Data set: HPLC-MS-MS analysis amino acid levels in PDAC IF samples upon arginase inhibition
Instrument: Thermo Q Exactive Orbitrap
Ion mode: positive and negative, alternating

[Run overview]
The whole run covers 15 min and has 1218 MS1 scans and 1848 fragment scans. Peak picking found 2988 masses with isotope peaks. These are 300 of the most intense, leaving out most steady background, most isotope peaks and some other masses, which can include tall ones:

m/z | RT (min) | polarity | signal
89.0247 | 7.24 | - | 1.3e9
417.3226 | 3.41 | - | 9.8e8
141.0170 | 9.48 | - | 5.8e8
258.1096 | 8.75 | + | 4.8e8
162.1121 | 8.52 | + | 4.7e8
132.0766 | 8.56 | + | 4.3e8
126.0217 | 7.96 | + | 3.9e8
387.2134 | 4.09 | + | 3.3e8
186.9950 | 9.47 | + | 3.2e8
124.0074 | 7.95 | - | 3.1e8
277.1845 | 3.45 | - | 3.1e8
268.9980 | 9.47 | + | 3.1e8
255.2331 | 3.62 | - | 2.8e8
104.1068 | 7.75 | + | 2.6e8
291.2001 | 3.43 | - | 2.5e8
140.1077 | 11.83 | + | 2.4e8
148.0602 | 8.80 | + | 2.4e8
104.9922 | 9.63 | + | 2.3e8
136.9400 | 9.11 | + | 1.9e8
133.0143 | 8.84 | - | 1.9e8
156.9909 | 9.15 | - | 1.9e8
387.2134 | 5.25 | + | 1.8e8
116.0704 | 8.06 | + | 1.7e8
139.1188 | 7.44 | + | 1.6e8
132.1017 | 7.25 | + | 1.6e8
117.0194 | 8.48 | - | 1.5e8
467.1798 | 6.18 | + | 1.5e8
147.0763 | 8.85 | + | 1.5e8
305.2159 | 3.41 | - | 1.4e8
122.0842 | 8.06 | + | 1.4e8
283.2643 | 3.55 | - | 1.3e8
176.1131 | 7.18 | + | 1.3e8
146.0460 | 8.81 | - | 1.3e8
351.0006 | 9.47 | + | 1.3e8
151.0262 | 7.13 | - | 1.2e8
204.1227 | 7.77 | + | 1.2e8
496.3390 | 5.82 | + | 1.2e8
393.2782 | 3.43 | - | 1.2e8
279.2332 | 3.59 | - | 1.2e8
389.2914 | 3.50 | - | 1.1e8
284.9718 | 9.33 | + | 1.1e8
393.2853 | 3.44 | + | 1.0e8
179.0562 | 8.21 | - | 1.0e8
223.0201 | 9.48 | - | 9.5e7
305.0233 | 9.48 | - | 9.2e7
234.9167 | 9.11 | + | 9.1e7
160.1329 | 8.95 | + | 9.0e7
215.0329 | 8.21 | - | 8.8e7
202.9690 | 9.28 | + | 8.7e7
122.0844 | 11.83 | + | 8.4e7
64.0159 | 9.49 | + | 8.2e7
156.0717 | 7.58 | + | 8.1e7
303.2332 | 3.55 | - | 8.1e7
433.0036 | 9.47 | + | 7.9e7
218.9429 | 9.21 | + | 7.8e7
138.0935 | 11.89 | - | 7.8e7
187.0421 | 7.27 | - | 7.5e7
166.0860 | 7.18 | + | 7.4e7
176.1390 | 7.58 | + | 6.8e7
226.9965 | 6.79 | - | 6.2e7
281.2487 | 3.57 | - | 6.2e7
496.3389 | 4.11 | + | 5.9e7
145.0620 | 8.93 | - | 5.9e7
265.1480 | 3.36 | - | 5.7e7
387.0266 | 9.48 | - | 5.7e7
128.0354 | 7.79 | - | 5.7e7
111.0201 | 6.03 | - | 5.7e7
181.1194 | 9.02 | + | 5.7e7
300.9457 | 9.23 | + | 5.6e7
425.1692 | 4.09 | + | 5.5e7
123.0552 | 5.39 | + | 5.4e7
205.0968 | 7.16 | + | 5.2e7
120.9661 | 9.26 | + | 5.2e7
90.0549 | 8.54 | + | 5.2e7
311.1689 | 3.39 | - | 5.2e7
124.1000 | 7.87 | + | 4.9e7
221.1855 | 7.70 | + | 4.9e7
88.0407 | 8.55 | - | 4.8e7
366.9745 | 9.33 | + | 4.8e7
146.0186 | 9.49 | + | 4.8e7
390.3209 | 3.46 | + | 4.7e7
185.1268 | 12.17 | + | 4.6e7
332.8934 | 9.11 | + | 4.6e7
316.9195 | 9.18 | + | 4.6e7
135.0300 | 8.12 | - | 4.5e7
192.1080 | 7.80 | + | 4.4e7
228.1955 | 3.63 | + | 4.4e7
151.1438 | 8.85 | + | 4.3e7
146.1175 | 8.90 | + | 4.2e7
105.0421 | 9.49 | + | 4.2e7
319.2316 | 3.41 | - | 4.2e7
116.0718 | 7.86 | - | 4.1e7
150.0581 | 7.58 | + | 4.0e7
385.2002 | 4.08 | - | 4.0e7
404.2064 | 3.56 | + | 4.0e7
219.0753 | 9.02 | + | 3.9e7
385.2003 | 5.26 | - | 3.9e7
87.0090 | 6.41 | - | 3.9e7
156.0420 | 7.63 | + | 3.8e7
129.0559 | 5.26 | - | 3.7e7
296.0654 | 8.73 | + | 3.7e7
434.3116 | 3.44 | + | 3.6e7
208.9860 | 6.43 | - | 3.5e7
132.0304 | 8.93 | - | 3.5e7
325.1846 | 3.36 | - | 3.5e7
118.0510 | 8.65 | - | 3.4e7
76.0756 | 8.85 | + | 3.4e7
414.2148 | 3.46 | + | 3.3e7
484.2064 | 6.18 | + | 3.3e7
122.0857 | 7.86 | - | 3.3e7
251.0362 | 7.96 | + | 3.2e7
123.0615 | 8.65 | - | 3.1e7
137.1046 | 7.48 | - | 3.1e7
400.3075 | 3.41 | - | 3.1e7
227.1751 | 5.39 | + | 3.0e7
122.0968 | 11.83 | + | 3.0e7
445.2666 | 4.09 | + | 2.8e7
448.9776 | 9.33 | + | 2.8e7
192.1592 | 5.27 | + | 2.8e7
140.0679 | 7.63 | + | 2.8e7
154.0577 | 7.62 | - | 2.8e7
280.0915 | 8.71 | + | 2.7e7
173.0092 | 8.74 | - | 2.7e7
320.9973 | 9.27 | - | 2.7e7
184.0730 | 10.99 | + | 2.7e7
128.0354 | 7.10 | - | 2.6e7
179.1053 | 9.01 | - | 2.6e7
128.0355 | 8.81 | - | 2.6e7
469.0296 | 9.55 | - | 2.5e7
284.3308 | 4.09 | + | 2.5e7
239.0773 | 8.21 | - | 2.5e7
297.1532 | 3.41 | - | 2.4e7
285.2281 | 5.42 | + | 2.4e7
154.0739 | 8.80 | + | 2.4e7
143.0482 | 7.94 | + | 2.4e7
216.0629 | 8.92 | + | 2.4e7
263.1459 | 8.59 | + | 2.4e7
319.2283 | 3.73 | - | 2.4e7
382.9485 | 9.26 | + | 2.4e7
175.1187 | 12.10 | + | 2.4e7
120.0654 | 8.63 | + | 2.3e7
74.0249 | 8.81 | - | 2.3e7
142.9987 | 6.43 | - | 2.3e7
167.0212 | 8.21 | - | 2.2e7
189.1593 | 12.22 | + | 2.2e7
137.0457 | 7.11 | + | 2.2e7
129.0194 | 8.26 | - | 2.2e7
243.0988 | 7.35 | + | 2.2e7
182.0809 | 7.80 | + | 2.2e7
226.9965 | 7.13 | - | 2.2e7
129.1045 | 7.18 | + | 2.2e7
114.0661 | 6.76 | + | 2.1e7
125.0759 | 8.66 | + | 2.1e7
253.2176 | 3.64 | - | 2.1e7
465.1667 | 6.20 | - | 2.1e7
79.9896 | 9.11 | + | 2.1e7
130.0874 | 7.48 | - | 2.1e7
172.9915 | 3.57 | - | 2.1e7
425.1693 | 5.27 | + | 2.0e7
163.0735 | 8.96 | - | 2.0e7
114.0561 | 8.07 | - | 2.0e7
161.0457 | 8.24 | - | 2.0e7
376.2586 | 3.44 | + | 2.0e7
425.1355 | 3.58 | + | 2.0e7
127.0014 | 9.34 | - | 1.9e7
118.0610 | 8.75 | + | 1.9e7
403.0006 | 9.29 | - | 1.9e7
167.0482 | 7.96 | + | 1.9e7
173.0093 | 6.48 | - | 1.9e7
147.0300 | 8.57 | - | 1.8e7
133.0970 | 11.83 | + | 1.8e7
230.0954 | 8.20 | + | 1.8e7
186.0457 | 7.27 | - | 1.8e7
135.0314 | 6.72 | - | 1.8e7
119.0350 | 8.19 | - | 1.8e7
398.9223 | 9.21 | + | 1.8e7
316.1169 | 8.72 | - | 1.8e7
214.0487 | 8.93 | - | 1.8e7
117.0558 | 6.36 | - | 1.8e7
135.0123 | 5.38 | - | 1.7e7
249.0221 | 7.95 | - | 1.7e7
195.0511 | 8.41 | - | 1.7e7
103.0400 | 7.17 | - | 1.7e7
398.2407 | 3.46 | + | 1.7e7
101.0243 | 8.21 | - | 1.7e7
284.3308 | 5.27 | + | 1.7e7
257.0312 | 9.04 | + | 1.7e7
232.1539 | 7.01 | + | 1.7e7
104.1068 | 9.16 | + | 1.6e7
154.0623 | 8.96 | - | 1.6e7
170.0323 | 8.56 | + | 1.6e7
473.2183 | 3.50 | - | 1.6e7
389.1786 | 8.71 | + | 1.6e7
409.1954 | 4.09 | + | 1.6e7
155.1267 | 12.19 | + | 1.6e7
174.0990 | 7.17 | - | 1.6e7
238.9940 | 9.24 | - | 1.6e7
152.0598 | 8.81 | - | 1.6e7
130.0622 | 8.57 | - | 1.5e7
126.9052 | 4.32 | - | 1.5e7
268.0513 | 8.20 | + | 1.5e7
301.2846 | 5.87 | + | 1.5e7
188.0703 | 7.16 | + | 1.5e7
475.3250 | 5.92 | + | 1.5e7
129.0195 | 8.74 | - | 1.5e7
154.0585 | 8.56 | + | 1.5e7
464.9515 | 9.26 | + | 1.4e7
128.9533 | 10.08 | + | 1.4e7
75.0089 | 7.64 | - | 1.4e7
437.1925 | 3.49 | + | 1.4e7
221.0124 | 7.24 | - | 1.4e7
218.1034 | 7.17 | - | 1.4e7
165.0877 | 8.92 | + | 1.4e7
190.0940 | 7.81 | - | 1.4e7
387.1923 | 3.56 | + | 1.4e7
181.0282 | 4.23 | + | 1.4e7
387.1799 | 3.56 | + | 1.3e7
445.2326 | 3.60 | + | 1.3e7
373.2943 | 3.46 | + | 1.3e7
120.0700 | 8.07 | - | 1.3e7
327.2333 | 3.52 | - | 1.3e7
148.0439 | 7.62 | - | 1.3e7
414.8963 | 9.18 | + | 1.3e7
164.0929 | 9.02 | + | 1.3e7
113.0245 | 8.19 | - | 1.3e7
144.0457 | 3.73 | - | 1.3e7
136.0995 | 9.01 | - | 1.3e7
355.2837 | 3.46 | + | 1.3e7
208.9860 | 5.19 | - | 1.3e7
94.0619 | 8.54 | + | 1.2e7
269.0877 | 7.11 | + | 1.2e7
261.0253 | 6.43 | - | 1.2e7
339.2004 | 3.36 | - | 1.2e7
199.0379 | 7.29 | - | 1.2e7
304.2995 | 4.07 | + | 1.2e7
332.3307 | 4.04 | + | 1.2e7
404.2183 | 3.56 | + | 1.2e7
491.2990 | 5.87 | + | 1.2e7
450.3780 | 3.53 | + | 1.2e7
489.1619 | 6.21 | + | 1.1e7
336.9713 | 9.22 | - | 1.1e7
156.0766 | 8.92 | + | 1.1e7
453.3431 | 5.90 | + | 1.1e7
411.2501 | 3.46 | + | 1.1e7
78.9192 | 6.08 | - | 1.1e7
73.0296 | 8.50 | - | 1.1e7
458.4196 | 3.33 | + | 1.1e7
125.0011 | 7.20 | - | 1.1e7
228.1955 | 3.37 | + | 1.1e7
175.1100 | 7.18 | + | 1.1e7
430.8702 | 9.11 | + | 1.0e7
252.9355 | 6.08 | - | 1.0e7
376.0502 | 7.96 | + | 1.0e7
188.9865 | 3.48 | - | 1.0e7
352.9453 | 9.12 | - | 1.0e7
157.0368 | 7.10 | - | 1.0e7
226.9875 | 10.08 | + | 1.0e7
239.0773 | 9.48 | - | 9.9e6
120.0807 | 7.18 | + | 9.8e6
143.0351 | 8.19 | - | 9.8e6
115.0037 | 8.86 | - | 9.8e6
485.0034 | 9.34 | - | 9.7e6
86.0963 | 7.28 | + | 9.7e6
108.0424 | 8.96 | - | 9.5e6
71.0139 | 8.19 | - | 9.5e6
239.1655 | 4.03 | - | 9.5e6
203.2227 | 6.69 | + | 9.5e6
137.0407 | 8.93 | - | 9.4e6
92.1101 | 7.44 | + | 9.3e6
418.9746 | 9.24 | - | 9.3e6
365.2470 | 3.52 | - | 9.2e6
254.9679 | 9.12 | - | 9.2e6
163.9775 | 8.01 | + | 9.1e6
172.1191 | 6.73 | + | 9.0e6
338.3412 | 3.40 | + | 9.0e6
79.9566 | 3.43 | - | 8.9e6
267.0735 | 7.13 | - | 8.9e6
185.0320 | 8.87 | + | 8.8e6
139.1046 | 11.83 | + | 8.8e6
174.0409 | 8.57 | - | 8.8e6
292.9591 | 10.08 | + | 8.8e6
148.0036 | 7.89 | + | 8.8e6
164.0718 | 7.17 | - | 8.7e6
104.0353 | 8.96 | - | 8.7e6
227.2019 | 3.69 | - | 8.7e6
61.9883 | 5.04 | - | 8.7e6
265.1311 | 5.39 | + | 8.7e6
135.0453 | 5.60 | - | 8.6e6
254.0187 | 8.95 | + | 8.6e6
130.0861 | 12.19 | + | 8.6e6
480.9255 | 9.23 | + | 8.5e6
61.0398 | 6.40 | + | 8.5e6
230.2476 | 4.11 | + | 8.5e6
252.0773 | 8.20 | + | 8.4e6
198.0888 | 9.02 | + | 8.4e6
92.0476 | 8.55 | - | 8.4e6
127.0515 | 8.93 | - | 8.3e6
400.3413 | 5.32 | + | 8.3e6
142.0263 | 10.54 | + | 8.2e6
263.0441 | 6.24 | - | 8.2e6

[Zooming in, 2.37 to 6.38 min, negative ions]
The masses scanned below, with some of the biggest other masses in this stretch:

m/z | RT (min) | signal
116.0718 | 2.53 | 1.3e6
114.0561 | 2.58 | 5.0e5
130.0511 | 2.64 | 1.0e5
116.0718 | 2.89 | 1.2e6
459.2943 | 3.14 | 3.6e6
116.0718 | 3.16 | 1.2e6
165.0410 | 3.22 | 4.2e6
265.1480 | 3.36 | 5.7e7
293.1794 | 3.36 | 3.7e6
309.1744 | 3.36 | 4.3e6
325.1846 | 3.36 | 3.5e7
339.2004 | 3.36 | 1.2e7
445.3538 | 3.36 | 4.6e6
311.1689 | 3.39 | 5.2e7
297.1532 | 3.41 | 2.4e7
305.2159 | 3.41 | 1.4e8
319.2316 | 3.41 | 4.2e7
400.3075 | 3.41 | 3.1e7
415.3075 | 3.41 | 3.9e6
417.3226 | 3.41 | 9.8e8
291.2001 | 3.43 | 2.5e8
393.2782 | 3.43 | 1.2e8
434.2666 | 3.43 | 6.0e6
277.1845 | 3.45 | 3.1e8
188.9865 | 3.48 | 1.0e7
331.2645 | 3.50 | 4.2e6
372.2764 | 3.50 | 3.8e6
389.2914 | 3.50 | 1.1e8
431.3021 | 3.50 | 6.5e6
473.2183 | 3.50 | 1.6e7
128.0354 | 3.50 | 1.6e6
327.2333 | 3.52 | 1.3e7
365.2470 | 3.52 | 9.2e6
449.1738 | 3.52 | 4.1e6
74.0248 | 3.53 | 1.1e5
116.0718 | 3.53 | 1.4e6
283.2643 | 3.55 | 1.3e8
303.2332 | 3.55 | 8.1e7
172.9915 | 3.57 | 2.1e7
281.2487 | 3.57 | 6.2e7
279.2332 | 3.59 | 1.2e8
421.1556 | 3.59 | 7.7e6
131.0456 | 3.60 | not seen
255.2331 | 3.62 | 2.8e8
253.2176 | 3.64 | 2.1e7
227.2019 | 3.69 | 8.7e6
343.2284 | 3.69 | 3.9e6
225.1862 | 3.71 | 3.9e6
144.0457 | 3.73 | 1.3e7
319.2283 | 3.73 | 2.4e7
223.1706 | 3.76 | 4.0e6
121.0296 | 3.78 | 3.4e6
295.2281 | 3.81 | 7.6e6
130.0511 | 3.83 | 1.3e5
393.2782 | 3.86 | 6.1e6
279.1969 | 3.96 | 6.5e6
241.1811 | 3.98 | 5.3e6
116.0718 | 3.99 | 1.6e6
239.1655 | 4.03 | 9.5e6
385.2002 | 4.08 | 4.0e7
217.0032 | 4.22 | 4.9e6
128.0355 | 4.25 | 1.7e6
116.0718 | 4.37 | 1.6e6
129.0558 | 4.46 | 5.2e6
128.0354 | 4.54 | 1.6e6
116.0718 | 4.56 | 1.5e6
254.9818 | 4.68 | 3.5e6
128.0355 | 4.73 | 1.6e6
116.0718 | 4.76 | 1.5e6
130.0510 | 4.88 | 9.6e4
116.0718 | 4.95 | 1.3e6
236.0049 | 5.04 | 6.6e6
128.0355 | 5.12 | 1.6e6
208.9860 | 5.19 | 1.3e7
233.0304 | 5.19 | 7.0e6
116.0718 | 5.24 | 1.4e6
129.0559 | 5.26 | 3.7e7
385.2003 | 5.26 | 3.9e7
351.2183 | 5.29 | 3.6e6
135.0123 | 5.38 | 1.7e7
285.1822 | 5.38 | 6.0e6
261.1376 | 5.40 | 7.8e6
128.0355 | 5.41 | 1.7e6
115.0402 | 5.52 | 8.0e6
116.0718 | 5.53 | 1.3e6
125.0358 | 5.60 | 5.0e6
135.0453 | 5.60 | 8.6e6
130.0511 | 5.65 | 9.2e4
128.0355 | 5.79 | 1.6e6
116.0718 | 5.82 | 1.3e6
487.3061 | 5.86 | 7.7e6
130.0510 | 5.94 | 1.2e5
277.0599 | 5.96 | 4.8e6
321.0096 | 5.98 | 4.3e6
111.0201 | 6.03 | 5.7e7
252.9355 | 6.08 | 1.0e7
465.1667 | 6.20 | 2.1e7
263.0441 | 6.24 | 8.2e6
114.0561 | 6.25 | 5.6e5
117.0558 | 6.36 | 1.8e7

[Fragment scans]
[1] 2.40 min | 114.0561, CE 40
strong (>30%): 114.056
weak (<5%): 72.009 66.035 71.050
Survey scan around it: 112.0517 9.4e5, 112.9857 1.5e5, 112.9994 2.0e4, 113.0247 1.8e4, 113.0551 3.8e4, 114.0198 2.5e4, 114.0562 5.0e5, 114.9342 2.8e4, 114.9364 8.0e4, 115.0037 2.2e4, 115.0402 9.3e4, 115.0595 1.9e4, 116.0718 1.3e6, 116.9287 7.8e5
The ion is C5H8NO2-. Confidence 0.90.
Fragment ions: 66.035 C4H4N- (loss of CH4O2); 71.050 C4H7O- (loss of HNCO); 72.009 C2H2NO2- (loss of C3H6); 114.056 C5H8NO2- (precursor)

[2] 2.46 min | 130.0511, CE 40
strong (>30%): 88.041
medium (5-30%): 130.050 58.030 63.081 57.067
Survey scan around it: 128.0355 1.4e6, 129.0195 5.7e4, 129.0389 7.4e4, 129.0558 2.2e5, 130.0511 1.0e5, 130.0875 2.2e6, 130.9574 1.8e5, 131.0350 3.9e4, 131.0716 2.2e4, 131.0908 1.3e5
The ion is C5H8NO3-. Confidence 0.96. Class: Carboxylic acids and derivatives.
Fragment ions: 58.030 C2H4NO- (loss of C3H4O2); 88.041 C3H6NO2- (loss of C2H2O); 130.050 C5H8NO3- (precursor)

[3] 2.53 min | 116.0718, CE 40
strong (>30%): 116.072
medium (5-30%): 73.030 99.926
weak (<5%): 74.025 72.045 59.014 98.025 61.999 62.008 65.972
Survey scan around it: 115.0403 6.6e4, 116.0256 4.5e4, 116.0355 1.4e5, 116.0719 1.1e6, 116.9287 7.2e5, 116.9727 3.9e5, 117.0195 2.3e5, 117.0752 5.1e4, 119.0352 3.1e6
The ion is C5H10NO2-. Confidence 1.00. Class: Carboxylic acids and derivatives.
Fragment ions: 59.014 C2H3O2- (loss of C3H7N); 72.045 C3H6NO- (loss of C2H4O); 73.030 C3H5O2- (loss of C2H5N); 74.025 C2H4NO2- (loss of C3H6); 116.072 C5H10NO2- (precursor)

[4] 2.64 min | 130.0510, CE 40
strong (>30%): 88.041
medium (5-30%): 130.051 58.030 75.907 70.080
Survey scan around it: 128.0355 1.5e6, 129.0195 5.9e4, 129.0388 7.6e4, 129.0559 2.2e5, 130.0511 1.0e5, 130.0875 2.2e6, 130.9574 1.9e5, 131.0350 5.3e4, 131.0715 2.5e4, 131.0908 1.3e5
The ion is C5H8NO3-. Confidence 0.96. Class: Carboxylic acids and derivatives.
Fragment ions: 58.030 C2H4NO- (loss of C3H4O2); 88.041 C3H6NO2- (loss of C2H2O); 130.051 C5H8NO3- (precursor)

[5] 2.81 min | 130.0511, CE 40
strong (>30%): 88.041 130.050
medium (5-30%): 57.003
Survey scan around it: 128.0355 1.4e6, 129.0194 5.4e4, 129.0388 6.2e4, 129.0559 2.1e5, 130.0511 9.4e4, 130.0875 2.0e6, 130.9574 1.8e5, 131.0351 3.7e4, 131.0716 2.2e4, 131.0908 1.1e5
The ion is C5H8NO3-. Confidence 1.00.
Fragment ions: 88.041 C3H6NO2- (loss of C2H2O); 130.050 C5H8NO3- (precursor)

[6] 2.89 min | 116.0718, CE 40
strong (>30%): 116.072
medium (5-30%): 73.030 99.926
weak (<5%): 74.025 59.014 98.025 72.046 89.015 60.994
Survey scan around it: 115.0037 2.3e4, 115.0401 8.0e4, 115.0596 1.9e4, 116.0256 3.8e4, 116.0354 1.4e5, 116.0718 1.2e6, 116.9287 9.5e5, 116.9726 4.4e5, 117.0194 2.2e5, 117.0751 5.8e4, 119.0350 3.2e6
The ion is C5H10NO2-. Confidence 1.00. Class: Carboxylic acids and derivatives.
Fragment ions: 59.014 C2H3O2- (loss of C3H7N); 72.046 C3H6NO- (loss of C2H4O); 73.030 C3H5O2- (loss of C2H5N); 74.025 C2H4NO2- (loss of C3H6); 116.072 C5H10NO2- (precursor)

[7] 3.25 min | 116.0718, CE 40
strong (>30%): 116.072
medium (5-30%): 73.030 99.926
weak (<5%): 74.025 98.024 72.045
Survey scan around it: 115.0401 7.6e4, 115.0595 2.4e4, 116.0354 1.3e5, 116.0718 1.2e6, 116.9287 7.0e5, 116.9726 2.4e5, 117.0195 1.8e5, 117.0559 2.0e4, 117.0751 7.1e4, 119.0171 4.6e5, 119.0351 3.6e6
The ion is C5H10NO2-. Confidence 1.00. Class: Carboxylic acids and derivatives.
Fragment ions: 72.045 C3H6NO- (loss of C2H4O); 73.030 C3H5O2- (loss of C2H5N); 74.025 C2H4NO2- (loss of C3H6); 116.072 C5H10NO2- (precursor)

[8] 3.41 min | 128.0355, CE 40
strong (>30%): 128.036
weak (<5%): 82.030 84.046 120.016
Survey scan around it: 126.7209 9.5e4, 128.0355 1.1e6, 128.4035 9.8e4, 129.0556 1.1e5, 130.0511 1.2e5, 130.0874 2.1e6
The ion is C5H6NO3-. Confidence 1.00.
Fragment ions: 82.030 C4H4NO- (loss of CH2O2); 84.046 C4H6NO- (loss of CO2); 128.036 C5H6NO3- (precursor)

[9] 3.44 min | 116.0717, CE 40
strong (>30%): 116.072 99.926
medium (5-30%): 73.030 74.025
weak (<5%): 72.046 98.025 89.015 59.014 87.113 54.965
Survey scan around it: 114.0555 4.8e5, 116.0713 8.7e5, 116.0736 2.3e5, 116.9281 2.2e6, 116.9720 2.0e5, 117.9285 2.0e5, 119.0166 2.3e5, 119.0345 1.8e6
The ion is C5H10NO2-.

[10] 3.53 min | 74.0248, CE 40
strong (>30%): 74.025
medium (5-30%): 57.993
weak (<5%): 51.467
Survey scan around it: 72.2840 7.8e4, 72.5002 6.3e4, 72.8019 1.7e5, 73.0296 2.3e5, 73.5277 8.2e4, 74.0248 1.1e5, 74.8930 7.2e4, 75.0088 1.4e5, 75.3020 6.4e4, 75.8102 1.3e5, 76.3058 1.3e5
The ion is C2H4NO2-. May be an in-source fragment. Confidence 0.98.
Fragment ions: 57.993 CNO2- (loss of CH4); 74.025 C2H4NO2- (precursor)

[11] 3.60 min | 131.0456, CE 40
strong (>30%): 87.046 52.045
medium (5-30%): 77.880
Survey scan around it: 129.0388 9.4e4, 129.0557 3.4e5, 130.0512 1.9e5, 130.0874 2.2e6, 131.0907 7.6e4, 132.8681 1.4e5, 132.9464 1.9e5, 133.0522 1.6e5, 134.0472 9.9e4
Ion formula probably C4H7N2O3-.

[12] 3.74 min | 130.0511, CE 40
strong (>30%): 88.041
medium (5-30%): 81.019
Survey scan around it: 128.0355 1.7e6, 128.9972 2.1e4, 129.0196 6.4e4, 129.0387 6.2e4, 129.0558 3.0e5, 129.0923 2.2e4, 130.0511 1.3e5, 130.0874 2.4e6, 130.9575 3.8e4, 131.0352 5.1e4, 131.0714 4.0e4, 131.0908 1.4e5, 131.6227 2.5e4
The ion is C5H8NO3-. Confidence 0.98. Class: Carboxylic acids and derivatives. A better scan would help confirm this. The spectrum may be mixed.
Fragment ions: 88.041 C3H6NO2- (loss of C2H2O)

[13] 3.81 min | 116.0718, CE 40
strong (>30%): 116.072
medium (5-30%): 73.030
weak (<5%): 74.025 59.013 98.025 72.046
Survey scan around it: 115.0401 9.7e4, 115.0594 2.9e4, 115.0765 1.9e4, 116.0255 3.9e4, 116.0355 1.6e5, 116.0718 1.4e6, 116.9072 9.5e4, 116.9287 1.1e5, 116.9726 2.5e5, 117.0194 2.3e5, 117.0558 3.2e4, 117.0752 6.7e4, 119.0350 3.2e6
The ion is C5H10NO2-. Confidence 1.00. Class: Carboxylic acids and derivatives.
Fragment ions: 59.013 C2H3O2- (loss of C3H7N); 72.046 C3H6NO- (loss of C2H4O); 73.030 C3H5O2- (loss of C2H5N); 74.025 C2H4NO2- (loss of C3H6); 116.072 C5H10NO2- (precursor)

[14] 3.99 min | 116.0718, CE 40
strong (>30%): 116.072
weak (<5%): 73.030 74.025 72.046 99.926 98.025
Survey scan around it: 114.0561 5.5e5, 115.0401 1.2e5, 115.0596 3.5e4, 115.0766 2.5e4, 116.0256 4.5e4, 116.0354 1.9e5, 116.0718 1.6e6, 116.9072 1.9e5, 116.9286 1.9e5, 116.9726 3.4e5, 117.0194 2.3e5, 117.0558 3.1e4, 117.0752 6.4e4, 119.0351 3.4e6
The ion is C5H10NO2-. Confidence 1.00. Class: Carboxylic acids and derivatives.
Fragment ions: 72.046 C3H6NO- (loss of C2H4O); 73.030 C3H5O2- (loss of C2H5N); 74.025 C2H4NO2- (loss of C3H6); 116.072 C5H10NO2- (precursor)

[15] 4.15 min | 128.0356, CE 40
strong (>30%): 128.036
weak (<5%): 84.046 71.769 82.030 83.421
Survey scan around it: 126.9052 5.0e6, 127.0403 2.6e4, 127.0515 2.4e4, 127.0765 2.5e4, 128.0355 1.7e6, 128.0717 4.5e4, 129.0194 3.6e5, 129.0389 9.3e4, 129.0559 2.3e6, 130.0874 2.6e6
The ion is C5H6NO3-. A better scan would help confirm this. Confidence 0.95.
Fragment ions: 82.030 C4H4NO- (loss of CH2O2); 84.046 C4H6NO- (loss of CO2); 128.036 C5H6NO3- (precursor)

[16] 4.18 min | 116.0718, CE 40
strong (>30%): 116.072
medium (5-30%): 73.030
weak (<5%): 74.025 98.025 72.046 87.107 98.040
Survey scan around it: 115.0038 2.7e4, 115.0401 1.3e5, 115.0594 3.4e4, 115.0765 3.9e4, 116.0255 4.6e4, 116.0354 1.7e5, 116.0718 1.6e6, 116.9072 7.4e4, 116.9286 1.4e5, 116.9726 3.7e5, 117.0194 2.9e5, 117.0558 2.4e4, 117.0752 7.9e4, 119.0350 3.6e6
The ion is C5H10NO2-. Confidence 1.00. Class: Carboxylic acids and derivatives.
Fragment ions: 72.046 C3H6NO- (loss of C2H4O); 73.030 C3H5O2- (loss of C2H5N); 74.025 C2H4NO2- (loss of C3H6); 116.072 C5H10NO2- (precursor)

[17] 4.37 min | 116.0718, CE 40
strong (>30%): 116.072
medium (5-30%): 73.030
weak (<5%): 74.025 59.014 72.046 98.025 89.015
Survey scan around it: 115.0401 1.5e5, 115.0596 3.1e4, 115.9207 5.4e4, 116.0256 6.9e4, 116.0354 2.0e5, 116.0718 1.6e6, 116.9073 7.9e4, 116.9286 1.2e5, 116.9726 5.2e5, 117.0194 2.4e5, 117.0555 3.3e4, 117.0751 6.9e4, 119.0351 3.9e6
The ion is C5H10NO2-. Confidence 1.00. Class: Carboxylic acids and derivatives.
Fragment ions: 59.014 C2H3O2- (loss of C3H7N); 72.046 C3H6NO- (loss of C2H4O); 73.030 C3H5O2- (loss of C2H5N); 74.025 C2H4NO2- (loss of C3H6); 116.072 C5H10NO2- (precursor)

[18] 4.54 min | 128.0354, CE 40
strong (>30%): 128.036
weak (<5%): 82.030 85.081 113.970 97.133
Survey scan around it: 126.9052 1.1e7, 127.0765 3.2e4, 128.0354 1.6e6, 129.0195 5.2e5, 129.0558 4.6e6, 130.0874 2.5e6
Ion formula probably C5H6NO3-.

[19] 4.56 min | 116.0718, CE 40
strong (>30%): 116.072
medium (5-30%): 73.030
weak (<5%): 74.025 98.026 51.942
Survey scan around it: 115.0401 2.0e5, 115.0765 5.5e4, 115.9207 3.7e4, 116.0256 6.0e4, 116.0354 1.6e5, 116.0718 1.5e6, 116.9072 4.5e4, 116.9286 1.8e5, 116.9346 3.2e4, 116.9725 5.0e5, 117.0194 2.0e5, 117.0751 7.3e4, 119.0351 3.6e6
The ion is C5H10NO2-. Confidence 0.98. Class: Carboxylic acids and derivatives.
Fragment ions: 73.030 C3H5O2- (loss of C2H5N); 74.025 C2H4NO2- (loss of C3H6); 116.072 C5H10NO2- (precursor)

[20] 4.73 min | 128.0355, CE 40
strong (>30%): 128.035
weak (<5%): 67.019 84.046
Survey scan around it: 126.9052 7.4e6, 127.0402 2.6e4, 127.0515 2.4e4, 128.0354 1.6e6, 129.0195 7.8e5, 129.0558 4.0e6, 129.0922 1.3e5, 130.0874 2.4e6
The ion is C5H6NO3-. Confidence 0.95.
Fragment ions: 67.019 C4H3O- (loss of CH3NO2); 84.046 C4H6NO- (loss of CO2); 128.035 C5H6NO3- (precursor)

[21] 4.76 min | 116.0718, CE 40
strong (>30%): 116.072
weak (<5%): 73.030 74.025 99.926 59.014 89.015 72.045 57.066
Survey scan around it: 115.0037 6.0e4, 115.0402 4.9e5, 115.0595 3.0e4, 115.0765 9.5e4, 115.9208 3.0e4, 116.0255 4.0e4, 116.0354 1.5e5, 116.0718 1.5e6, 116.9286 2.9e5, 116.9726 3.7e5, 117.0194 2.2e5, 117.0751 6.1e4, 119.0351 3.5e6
The ion is C5H10NO2-. Confidence 1.00. Class: Carboxylic acids and derivatives.
Fragment ions: 59.014 C2H3O2- (loss of C3H7N); 72.045 C3H6NO- (loss of C2H4O); 73.030 C3H5O2- (loss of C2H5N); 74.025 C2H4NO2- (loss of C3H6); 116.072 C5H10NO2- (precursor)

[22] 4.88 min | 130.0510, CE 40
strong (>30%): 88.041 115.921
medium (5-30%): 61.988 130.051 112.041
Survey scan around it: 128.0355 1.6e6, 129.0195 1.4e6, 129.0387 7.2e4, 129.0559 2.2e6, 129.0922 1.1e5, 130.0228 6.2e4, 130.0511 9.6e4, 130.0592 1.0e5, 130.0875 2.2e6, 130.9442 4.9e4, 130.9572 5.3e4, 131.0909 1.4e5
The ion is C5H8NO3-. Confidence 0.98. Class: Carboxylic acids and derivatives.
Fragment ions: 88.041 C3H6NO2- (loss of C2H2O); 112.041 C5H6NO2- (loss of H2O); 130.051 C5H8NO3- (precursor)

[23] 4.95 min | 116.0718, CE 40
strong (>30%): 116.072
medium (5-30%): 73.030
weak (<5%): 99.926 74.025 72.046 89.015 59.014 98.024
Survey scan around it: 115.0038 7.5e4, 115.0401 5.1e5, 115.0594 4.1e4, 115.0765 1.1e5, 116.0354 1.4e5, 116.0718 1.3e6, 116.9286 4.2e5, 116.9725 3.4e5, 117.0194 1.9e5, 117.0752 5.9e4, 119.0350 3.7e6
The ion is C5H10NO2-. Confidence 1.00. Class: Carboxylic acids and derivatives.
Fragment ions: 59.014 C2H3O2- (loss of C3H7N); 72.046 C3H6NO- (loss of C2H4O); 73.030 C3H5O2- (loss of C2H5N); 74.025 C2H4NO2- (loss of C3H6); 116.072 C5H10NO2- (precursor)

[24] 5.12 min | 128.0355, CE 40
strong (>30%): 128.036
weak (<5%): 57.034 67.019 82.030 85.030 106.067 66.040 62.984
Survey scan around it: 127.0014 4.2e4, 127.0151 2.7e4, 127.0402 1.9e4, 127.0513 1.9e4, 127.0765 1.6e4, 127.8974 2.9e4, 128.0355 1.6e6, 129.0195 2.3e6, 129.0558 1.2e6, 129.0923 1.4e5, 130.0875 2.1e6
The ion is C5H6NO3-. Confidence 1.00.
Fragment ions: 57.034 C3H5O- (loss of C2HNO2); 67.019 C4H3O- (loss of CH3NO2); 82.030 C4H4NO- (loss of CH2O2); 85.030 C4H5O2- (loss of HNCO); 128.036 C5H6NO3- (precursor)

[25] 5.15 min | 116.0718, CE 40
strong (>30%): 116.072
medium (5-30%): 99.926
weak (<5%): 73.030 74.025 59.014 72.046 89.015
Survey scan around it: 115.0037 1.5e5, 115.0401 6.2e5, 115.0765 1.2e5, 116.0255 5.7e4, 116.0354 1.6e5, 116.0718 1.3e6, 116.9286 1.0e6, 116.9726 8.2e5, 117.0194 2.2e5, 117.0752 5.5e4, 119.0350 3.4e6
The ion is C5H10NO2-. Confidence 1.00. Class: Carboxylic acids and derivatives.
Fragment ions: 59.014 C2H3O2- (loss of C3H7N); 72.046 C3H6NO- (loss of C2H4O); 73.030 C3H5O2- (loss of C2H5N); 74.025 C2H4NO2- (loss of C3H6); 116.072 C5H10NO2- (precursor)

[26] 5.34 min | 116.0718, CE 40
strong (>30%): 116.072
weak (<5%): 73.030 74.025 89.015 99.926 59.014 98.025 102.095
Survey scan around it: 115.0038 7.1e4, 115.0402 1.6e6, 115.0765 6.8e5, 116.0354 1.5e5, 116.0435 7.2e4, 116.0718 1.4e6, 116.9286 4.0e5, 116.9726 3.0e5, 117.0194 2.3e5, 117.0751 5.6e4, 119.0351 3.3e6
The ion is C5H10NO2-. Confidence 1.00. Class: Carboxylic acids and derivatives.
Fragment ions: 59.014 C2H3O2- (loss of C3H7N); 73.030 C3H5O2- (loss of C2H5N); 74.025 C2H4NO2- (loss of C3H6); 116.072 C5H10NO2- (precursor)

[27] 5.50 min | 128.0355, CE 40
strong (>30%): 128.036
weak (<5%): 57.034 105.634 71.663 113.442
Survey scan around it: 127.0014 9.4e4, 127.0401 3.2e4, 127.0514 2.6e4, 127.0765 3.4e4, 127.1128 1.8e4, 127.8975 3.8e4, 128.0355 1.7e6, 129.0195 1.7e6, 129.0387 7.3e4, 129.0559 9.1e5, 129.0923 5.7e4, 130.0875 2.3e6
The ion is C5H6NO3-. A better scan would help confirm this.

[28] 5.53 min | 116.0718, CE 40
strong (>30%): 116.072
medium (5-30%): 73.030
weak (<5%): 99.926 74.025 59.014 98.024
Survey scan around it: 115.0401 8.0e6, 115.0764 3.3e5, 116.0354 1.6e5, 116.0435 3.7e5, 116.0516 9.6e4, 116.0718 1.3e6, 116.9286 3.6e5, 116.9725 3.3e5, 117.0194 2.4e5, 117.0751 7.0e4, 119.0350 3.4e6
The ion is C5H10NO2-. Confidence 1.00. Class: Carboxylic acids and derivatives.
Fragment ions: 59.014 C2H3O2- (loss of C3H7N); 73.030 C3H5O2- (loss of C2H5N); 74.025 C2H4NO2- (loss of C3H6); 116.072 C5H10NO2- (precursor)

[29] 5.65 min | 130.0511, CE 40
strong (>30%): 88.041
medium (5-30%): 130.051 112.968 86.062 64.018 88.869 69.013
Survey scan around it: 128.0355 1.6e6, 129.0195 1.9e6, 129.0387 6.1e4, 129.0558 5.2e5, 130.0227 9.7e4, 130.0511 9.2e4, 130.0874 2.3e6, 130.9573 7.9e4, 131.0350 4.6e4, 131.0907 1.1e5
Ion formula probably C5H8NO3-. Confidence 0.66. The spectrum may be mixed.
Fragment ions: 86.062 C4H8NO- (loss of CO2); 88.041 C3H6NO2- (loss of C2H2O); 130.051 C5H8NO3- (precursor)

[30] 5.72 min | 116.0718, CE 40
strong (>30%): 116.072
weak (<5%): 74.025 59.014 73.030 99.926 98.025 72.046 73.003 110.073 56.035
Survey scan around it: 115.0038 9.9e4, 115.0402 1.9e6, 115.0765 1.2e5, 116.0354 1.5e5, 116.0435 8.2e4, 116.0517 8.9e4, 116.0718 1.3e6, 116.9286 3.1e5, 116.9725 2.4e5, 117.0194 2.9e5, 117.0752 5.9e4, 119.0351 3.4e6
The ion is C5H10NO2-. Confidence 1.00. Class: Carboxylic acids and derivatives.
Fragment ions: 59.014 C2H3O2- (loss of C3H7N); 72.046 C3H6NO- (loss of C2H4O); 73.030 C3H5O2- (loss of C2H5N); 74.025 C2H4NO2- (loss of C3H6); 116.072 C5H10NO2- (precursor)

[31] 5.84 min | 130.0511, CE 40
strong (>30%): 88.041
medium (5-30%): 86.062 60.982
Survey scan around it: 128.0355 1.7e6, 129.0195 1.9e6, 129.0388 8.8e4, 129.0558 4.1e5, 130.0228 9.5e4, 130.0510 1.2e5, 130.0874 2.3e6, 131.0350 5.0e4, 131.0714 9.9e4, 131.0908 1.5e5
The ion is C5H8NO3-. Confidence 0.92.
Fragment ions: 88.041 C3H6NO2- (loss of C2H2O)

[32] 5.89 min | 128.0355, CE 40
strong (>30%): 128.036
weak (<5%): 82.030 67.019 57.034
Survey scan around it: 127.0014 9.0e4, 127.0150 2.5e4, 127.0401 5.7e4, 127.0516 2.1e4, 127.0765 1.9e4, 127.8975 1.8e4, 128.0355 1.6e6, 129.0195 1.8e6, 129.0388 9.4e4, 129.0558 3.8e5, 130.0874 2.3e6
The ion is C5H6NO3-. Confidence 1.00. Class: Carboxylic acids and derivatives.
Fragment ions: 57.034 C3H5O- (loss of C2HNO2); 67.019 C4H3O- (loss of CH3NO2); 82.030 C4H4NO- (loss of CH2O2); 128.036 C5H6NO3- (precursor)

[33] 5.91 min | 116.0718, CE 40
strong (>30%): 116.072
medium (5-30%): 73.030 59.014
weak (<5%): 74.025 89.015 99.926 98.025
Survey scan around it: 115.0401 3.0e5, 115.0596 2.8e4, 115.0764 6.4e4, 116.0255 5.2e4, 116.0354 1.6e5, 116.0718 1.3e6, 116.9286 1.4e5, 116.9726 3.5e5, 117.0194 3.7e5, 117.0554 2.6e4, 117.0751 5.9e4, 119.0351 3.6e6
The ion is C5H10NO2-. Confidence 1.00. Class: Carboxylic acids and derivatives.
Fragment ions: 59.014 C2H3O2- (loss of C3H7N); 73.030 C3H5O2- (loss of C2H5N); 74.025 C2H4NO2- (loss of C3H6); 116.072 C5H10NO2- (precursor)

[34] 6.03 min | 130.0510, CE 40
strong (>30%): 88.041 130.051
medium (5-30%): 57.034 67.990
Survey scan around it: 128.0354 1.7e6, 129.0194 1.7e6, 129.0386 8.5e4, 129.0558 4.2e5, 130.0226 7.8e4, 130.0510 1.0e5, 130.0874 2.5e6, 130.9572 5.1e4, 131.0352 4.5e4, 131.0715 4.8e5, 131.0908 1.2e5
The ion is C5H8NO3-. Confidence 0.92. Class: Carboxylic acids and derivatives.
Fragment ions: 57.034 C3H5O- (loss of C2H3NO2); 67.990 C3O2-•; 88.041 C3H6NO2- (loss of C2H2O); 130.051 C5H8NO3- (precursor)

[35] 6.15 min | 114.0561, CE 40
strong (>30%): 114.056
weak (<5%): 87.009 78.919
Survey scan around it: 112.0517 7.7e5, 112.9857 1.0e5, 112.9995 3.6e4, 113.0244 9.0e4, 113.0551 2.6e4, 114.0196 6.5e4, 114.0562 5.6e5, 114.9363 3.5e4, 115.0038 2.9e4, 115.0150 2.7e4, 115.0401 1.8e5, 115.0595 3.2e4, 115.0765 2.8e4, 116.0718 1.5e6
The ion is C5H8NO2-. A better scan would help confirm this.

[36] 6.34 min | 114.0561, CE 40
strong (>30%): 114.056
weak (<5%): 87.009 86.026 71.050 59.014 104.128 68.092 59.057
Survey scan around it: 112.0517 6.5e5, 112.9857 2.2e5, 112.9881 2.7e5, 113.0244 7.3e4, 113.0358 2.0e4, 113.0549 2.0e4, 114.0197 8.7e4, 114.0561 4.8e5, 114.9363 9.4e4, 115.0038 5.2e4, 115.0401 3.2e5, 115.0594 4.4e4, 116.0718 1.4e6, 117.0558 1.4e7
The ion is C5H8NO2-. A better scan would help confirm this.

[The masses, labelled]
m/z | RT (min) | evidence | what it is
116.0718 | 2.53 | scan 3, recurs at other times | C5H10NO2- (perhaps background, or a peak's tail)
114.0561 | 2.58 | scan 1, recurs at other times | C5H8NO2- (perhaps background, or a peak's tail)
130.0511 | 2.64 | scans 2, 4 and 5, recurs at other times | C5H8NO3- (perhaps background, or a peak's tail)
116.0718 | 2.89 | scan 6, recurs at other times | C5H10NO2- (perhaps background, or a peak's tail)
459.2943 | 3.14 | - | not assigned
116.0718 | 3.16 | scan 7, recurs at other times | C5H10NO2- (perhaps background, or a peak's tail)
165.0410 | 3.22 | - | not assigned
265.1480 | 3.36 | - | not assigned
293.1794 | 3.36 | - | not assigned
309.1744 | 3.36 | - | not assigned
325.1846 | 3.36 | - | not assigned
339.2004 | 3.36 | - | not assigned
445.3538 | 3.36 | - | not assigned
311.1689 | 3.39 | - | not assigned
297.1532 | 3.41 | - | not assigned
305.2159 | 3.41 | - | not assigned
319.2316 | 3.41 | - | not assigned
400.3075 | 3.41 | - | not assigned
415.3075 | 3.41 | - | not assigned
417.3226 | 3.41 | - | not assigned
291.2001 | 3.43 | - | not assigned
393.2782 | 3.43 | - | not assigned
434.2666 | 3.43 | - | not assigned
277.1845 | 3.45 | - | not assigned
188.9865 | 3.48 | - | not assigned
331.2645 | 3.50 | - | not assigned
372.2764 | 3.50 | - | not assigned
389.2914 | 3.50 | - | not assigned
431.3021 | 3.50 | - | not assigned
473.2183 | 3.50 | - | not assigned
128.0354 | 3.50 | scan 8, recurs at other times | C5H6NO3- (perhaps background, or a peak's tail)
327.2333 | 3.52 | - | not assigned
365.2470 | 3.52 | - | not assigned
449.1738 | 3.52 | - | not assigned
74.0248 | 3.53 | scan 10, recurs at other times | probably C2H4NO2- (perhaps background, or a peak's tail)
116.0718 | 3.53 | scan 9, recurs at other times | probably C5H10NO2- (perhaps background, or a peak's tail)
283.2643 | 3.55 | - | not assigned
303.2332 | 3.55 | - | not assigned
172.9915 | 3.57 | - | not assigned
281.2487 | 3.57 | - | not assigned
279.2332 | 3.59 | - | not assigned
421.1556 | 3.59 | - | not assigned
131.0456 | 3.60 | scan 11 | tentatively C4H7N2O3- (not in the survey scan, so doubtful)
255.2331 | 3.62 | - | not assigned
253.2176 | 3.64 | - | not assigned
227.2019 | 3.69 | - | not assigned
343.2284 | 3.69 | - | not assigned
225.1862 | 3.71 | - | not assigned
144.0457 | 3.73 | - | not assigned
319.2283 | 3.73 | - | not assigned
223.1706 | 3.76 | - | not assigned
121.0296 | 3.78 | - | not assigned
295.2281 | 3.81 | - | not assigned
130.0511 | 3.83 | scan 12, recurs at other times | probably C5H8NO3- (the spectrum may be mixed) (perhaps background, or a peak's tail)
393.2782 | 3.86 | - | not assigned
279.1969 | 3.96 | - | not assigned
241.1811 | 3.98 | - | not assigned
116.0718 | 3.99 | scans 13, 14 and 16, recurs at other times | C5H10NO2- (perhaps background, or a peak's tail)
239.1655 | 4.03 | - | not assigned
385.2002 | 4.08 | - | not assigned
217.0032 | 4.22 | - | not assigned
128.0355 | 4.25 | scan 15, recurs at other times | probably C5H6NO3- (perhaps background, or a peak's tail)
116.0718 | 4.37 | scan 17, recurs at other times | C5H10NO2- (perhaps background, or a peak's tail)
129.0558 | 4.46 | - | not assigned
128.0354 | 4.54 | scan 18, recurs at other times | tentatively C5H6NO3- (perhaps background, or a peak's tail)
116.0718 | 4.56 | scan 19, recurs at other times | C5H10NO2- (perhaps background, or a peak's tail)
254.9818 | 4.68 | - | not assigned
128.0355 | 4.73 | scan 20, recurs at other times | C5H6NO3- (perhaps background, or a peak's tail)
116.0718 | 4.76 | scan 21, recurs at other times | C5H10NO2- (perhaps background, or a peak's tail)
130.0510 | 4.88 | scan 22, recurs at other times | C5H8NO3- (perhaps background, or a peak's tail)
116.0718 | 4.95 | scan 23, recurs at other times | C5H10NO2- (perhaps background, or a peak's tail)
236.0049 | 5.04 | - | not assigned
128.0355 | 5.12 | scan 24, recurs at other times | C5H6NO3- (perhaps background, or a peak's tail)
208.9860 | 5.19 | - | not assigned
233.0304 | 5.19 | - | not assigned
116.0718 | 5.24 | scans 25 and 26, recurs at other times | C5H10NO2- (perhaps background, or a peak's tail)
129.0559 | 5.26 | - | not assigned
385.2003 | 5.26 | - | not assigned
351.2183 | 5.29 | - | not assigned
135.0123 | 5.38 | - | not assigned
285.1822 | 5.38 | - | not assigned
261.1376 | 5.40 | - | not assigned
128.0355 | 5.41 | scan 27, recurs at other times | probably C5H6NO3- (perhaps background, or a peak's tail)
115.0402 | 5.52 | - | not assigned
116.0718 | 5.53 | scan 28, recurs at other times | C5H10NO2- (perhaps background, or a peak's tail)
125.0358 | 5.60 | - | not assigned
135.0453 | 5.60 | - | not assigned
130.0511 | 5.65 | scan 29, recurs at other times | tentatively C5H8NO3- (the spectrum may be mixed) (perhaps background, or a peak's tail)
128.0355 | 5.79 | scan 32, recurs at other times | C5H6NO3- (perhaps background, or a peak's tail)
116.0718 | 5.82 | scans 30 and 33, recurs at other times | C5H10NO2- (perhaps background, or a peak's tail)
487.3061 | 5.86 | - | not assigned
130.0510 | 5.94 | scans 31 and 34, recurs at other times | C5H8NO3- (perhaps background, or a peak's tail)
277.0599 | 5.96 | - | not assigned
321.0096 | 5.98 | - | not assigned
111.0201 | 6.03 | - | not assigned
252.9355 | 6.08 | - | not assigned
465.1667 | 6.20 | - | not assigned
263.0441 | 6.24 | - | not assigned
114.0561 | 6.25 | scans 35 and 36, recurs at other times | probably C5H8NO2- (perhaps background, or a peak's tail)
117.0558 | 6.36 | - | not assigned